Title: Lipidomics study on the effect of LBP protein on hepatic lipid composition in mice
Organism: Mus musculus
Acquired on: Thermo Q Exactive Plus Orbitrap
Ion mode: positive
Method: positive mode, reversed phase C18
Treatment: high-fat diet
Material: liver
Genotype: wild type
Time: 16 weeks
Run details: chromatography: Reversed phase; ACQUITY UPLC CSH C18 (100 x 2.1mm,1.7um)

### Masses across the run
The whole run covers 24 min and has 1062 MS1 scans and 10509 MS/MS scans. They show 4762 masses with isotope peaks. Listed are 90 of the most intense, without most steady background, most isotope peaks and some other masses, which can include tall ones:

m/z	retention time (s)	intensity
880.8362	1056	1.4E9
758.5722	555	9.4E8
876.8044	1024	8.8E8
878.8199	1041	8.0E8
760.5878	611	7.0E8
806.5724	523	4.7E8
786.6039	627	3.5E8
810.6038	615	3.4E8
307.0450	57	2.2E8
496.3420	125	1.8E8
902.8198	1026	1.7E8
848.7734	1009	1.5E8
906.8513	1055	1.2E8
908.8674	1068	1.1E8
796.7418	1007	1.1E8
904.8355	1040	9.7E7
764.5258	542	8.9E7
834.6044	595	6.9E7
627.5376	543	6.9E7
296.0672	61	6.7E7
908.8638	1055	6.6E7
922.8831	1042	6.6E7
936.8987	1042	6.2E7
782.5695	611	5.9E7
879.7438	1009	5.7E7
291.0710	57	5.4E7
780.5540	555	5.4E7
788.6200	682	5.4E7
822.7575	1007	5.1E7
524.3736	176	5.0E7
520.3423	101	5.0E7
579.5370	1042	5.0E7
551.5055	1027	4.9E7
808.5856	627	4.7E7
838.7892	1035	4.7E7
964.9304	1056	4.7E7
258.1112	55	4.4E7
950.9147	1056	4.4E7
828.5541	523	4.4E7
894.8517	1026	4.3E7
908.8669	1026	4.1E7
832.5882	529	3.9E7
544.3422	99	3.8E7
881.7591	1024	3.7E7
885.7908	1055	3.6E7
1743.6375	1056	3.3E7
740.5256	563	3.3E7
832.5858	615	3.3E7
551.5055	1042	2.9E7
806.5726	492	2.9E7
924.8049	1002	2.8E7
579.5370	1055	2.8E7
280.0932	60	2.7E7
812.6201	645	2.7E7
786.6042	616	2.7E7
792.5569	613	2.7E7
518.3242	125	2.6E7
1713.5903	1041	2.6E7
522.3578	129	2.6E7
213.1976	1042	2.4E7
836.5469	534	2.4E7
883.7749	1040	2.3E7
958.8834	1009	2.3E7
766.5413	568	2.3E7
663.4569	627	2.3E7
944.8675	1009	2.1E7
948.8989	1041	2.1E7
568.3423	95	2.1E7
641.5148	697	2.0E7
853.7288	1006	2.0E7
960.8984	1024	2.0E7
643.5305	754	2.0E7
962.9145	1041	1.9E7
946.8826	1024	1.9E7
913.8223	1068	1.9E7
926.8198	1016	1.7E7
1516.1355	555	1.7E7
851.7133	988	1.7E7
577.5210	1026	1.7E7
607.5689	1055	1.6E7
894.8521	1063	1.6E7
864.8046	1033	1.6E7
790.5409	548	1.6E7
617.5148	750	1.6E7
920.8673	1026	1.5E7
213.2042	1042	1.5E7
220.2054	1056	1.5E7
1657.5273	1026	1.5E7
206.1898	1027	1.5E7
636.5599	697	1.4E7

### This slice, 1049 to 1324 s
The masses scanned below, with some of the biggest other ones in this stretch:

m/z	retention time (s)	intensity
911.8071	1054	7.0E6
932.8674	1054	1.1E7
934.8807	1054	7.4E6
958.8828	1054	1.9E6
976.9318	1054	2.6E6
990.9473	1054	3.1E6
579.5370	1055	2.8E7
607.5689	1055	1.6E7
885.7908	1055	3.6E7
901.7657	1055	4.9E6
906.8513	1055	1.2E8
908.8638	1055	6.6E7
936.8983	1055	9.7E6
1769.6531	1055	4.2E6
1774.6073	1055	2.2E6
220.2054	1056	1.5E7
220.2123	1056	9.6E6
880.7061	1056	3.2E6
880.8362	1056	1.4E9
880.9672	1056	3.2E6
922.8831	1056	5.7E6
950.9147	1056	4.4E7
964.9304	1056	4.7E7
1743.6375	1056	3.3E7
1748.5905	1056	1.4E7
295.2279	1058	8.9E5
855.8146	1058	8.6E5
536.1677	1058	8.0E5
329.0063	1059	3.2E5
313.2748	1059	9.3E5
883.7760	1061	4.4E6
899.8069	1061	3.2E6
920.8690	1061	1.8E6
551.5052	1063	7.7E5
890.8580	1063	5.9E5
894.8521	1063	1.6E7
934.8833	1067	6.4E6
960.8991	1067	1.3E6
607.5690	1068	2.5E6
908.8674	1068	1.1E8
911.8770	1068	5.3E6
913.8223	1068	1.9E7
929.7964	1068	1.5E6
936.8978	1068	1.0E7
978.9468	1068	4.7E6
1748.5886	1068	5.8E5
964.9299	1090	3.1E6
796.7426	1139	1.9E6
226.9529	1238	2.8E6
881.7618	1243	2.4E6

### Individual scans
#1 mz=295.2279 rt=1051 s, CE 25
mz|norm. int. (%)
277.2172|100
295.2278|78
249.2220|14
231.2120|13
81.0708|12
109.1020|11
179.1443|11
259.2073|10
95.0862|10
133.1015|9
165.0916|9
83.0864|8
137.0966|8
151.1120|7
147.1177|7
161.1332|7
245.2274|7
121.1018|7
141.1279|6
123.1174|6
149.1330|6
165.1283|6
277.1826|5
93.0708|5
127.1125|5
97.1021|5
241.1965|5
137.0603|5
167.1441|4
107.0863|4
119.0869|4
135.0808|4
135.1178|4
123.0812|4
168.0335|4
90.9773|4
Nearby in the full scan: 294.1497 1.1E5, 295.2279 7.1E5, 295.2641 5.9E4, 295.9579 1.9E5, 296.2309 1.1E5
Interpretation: Precursor loses H2O to 277.2172, CH2O2 to 249.2220, CH2O2 + H2O to 231.2120. Fragment formulas: 259.2073 C18H27O+, 231.2120 C17H27+, 179.1443 C12H19O+, 109.1020 C8H13+, 95.0862 C7H11+, 81.0708 C6H9+. Likely formula C18H30O3 ([M+H]+, ion C18H31O3+).

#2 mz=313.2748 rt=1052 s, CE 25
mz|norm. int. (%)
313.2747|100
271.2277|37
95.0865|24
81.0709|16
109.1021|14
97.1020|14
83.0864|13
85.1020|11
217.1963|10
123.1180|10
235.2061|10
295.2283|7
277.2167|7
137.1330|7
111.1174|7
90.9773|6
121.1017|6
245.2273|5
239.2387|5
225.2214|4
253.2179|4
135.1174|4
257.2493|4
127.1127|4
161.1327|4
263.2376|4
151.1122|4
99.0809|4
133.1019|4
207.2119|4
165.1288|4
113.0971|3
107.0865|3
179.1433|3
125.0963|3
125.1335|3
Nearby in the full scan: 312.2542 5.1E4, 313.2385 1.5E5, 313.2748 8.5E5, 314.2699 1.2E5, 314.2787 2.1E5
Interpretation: Precursor loses C3H6 to 271.2277. Fragments: 95.0865 C7H11+, 81.0709 C6H9+. Ion formula C19H37O3+; adduct and structure open. Possibly formed in the source.

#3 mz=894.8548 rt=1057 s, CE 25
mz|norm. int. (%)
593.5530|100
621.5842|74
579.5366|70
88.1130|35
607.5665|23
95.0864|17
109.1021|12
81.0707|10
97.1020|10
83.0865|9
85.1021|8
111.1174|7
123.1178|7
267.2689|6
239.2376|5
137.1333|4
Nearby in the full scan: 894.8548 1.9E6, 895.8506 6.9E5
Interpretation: Fragment formulas: 109.1021 C8H13+, 97.1020 C7H13+, 95.0864 C7H11+, 85.1021 C6H13+, 83.0865 C6H11+, 81.0707 C6H9+. Ion formula C56H112NO6+; adduct and structure open.

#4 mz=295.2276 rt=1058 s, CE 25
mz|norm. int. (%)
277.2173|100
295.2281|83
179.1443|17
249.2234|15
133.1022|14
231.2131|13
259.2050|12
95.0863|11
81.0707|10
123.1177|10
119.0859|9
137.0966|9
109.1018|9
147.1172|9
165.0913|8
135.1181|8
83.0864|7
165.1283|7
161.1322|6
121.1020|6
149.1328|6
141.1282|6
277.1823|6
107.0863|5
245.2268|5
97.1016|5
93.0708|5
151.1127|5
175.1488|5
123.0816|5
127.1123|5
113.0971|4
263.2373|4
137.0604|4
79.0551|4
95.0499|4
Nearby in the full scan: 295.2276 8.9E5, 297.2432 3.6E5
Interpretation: Precursor loses H2O to 277.2173, CH2O2 to 249.2234, CH2O2 + H2O to 231.2131. Fragments: 249.2234 C17H29O+, 179.1443 C12H19O+, 133.1022 C10H13+. Ion formula C18H31O3+; adduct and structure open.

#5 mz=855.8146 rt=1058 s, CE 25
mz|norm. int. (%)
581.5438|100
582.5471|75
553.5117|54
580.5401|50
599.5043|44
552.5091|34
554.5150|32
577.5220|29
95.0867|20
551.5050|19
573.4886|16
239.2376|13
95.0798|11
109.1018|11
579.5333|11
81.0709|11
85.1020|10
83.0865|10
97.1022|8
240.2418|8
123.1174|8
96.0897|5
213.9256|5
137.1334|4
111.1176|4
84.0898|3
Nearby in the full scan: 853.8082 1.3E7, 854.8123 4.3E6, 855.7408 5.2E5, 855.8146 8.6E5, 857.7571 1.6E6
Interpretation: By mass alone: 109.1018 C8H13+, 95.0867 C7H11+, 85.1020 C6H13+, 83.0865 C6H11+, 81.0709 C6H9+. No confident formula. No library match.

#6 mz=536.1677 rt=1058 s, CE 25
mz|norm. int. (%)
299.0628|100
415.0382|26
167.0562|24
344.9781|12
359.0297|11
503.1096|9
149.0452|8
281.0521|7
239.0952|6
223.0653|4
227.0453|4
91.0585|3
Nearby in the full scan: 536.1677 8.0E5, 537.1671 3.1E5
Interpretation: Reads as siloxane background ion.

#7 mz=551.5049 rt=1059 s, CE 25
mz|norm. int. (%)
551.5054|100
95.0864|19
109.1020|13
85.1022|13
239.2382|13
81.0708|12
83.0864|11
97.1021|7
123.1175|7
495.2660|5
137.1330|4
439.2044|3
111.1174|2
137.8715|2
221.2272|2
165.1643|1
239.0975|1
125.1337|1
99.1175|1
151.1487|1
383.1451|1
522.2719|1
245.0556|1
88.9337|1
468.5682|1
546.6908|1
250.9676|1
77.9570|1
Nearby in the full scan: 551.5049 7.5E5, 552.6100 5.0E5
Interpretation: Fragments: 239.2382 C16H31O+, 109.1020 C8H13+, 95.0864 C7H11+, 85.1022 C6H13+. Ion formula C35H67O4+; adduct and structure open.

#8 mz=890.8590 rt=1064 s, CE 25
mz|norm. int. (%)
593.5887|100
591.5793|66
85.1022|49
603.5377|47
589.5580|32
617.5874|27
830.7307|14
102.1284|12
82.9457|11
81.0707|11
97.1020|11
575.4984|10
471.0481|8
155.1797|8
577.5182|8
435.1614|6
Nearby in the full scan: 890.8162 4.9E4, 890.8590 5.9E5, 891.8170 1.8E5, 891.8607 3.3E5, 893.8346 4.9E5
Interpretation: Peaks explained: 97.1020 C7H13+, 85.1022 C6H13+, 81.0707 C6H9+. Ion formula C57H112NO5+; adduct and structure open.

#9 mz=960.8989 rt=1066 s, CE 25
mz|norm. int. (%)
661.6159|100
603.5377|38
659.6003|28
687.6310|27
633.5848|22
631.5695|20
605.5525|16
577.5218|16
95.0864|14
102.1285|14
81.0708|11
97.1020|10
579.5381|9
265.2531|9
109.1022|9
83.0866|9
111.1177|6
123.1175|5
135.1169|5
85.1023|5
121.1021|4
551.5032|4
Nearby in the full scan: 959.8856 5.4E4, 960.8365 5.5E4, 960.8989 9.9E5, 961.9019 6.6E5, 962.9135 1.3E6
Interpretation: Fragments: 659.6003 C43H79O4+, 633.5848 C41H77O4+, 631.5695 C41H75O4+, 603.5377 C39H71O4+. Ion formula C61H118NO6+; adduct and structure open.

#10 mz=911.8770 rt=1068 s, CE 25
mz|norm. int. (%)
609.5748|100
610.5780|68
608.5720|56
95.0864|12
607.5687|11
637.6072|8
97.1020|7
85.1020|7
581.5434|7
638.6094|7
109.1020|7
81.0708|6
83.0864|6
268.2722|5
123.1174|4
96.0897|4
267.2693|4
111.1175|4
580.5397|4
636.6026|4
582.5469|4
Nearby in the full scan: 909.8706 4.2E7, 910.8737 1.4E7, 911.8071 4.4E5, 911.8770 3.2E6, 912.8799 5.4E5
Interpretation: Tentative composition C56H115N2O6+. This ion alone may not settle the call.

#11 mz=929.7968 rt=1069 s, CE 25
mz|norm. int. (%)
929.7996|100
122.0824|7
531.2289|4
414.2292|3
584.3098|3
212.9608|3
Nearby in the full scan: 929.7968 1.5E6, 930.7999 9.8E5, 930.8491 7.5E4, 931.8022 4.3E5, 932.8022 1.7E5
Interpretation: Ion formula C57H110KO6+; adduct and structure open. This ion alone may not settle the call.

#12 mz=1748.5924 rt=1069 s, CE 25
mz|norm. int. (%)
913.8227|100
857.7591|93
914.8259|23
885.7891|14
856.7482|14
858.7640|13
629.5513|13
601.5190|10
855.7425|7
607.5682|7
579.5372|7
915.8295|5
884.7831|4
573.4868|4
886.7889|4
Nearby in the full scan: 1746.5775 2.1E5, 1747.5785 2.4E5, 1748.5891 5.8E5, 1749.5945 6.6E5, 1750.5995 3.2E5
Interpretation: Tentative composition C110H212NaO12+. This ion alone may not settle the call. Some main peaks are unassigned, so the spectrum may be mixed.

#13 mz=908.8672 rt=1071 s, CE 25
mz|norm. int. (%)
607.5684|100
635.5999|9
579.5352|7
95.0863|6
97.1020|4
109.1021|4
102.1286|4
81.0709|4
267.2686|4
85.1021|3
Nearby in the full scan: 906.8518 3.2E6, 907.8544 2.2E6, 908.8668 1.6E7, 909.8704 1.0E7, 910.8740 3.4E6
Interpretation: Comes out with scan 11, and together they fit one molecule, C57H110O6, as [M+K]+ there and [M+NH4]+ here. Fragments: 109.1021 C8H13+, 102.1286 C6H16N+, 97.1020 C7H13+, 95.0863 C7H11+. Level 3: TG 54:0 | C57H110O6 | [M+NH4]+.

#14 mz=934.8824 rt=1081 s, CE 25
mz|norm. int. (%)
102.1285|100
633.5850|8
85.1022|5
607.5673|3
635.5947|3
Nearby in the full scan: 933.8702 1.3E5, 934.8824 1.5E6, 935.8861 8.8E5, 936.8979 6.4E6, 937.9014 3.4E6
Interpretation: Assigned ions: 633.5850 C41H77O4+, 85.1022 C6H13+. Ion formula C59H116NO6+; adduct and structure open.

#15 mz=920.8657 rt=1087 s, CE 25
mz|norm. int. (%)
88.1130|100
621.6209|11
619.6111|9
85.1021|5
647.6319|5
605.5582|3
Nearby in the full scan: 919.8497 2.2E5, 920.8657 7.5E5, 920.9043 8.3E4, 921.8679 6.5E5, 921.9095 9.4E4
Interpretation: Tentative composition C58H114NO6+. A better scan would help confirm this.

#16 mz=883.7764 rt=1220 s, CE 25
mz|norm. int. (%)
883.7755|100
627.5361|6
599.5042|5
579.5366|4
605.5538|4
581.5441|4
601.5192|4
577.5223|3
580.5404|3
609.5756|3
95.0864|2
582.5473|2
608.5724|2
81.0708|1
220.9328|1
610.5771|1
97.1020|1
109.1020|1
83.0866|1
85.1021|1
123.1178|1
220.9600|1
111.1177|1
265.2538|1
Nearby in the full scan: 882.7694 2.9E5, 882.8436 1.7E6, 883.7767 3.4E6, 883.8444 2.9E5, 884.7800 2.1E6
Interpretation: Peaks explained: 627.5361 C39H72NaO4+, 599.5042 C37H68NaO4+, 579.5366 C35H72NaO4+, 95.0864 C7H11+. Likely formula C55H104O6 ([M+Na]+, ion C55H104NaO6+).

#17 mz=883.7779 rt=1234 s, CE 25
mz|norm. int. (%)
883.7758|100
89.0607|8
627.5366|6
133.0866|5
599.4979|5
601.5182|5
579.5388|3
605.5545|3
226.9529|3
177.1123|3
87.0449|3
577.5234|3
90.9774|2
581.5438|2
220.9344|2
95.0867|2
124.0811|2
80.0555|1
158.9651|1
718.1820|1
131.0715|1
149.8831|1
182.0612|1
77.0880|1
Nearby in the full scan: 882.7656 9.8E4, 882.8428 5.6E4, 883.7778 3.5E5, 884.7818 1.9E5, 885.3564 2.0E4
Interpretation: Tentative composition C55H104NaO6+. A better scan would help confirm this.

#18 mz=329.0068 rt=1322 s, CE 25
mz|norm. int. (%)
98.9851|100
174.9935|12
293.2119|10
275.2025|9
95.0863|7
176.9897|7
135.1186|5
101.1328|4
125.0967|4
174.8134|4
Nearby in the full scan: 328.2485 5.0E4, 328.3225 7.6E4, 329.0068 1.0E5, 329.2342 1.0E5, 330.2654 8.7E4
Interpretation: Ion formula C9H19Cl3O4P+; adduct and structure open. What was isolated is the M+2 isotope of that ion. The spectrum may be mixed.

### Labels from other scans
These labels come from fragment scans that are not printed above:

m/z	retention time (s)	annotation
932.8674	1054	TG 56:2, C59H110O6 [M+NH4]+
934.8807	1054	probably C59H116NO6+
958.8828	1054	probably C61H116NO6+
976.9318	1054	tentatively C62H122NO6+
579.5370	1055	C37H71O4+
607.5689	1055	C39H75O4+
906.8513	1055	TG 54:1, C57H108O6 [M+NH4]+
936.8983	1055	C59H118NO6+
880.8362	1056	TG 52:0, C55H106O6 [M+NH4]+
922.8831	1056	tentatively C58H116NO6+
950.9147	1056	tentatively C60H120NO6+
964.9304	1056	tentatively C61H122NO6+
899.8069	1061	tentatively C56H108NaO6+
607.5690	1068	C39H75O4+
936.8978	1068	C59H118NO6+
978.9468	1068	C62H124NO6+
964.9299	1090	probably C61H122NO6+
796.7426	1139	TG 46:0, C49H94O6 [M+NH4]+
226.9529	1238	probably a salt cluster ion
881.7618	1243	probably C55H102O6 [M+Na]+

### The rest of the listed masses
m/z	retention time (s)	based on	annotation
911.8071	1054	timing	probably [M+Na]+ of the molecule that gives 906.8513 (TG 54:1)
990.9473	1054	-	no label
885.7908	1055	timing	probably [M+Na]+ of the molecule that gives 880.8362 (TG 52:0)
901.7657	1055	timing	probably [M+K]+ of the molecule that gives 880.8362 (TG 52:0)
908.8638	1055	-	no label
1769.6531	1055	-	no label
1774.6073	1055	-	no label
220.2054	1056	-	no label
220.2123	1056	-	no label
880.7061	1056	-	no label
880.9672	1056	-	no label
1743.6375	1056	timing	probably [2M+NH4]+ of the molecule that gives 880.8362 (TG 52:0)
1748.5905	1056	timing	probably [2M+Na]+ of the molecule that gives 880.8362 (TG 52:0)
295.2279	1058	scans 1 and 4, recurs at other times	probably C18H30O3 [M+H]+ (perhaps background, or a peak's tail)
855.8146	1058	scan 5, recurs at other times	no label (perhaps background, or a peak's tail)
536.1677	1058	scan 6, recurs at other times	probably a siloxane background ion (perhaps background, or a peak's tail)
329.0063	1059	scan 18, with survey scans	probably an isotope peak of 327.0092
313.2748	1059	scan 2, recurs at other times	C19H37O3+ (perhaps background, or a peak's tail)
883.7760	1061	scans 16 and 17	probably C55H104O6 [M+Na]+
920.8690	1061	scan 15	tentatively C58H114NO6+
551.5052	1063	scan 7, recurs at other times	C35H67O4+ (perhaps background, or a peak's tail)
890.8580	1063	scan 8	probably C57H112NO5+
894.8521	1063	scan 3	probably C56H112NO6+
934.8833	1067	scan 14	C59H116NO6+
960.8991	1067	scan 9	C61H118NO6+
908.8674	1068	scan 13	TG 54:0, C57H110O6 [M+NH4]+
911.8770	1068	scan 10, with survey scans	probably an isotope peak of 908.8674, and not the ion that its scan alone suggests
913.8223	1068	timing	probably [M+Na]+ of the molecule that gives 908.8674 (TG 54:0)
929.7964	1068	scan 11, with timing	probably [M+K]+ of the molecule that gives 908.8674 (TG 54:0)
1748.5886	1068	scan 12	tentatively C110H212NaO12+ (the spectrum may be mixed)

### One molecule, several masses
- At 1055 s, 2 masses probably come from one molecule, TG 54:1 (C57H108O6): 906.8513 [M+NH4]+ and 911.8071 [M+Na]+.
- At 1056 s, 5 masses probably come from one molecule, TG 52:0 (C55H106O6): 880.8362 [M+NH4]+, 885.7908 [M+Na]+, 901.7657 [M+K]+, 1748.5905 [2M+Na]+ and 1743.6375 [2M+NH4]+.
- At 1068 s, 3 masses probably come from one molecule, TG 54:0 (C57H110O6): 908.8674 [M+NH4]+, 913.8223 [M+Na]+ and 929.7964 [M+K]+.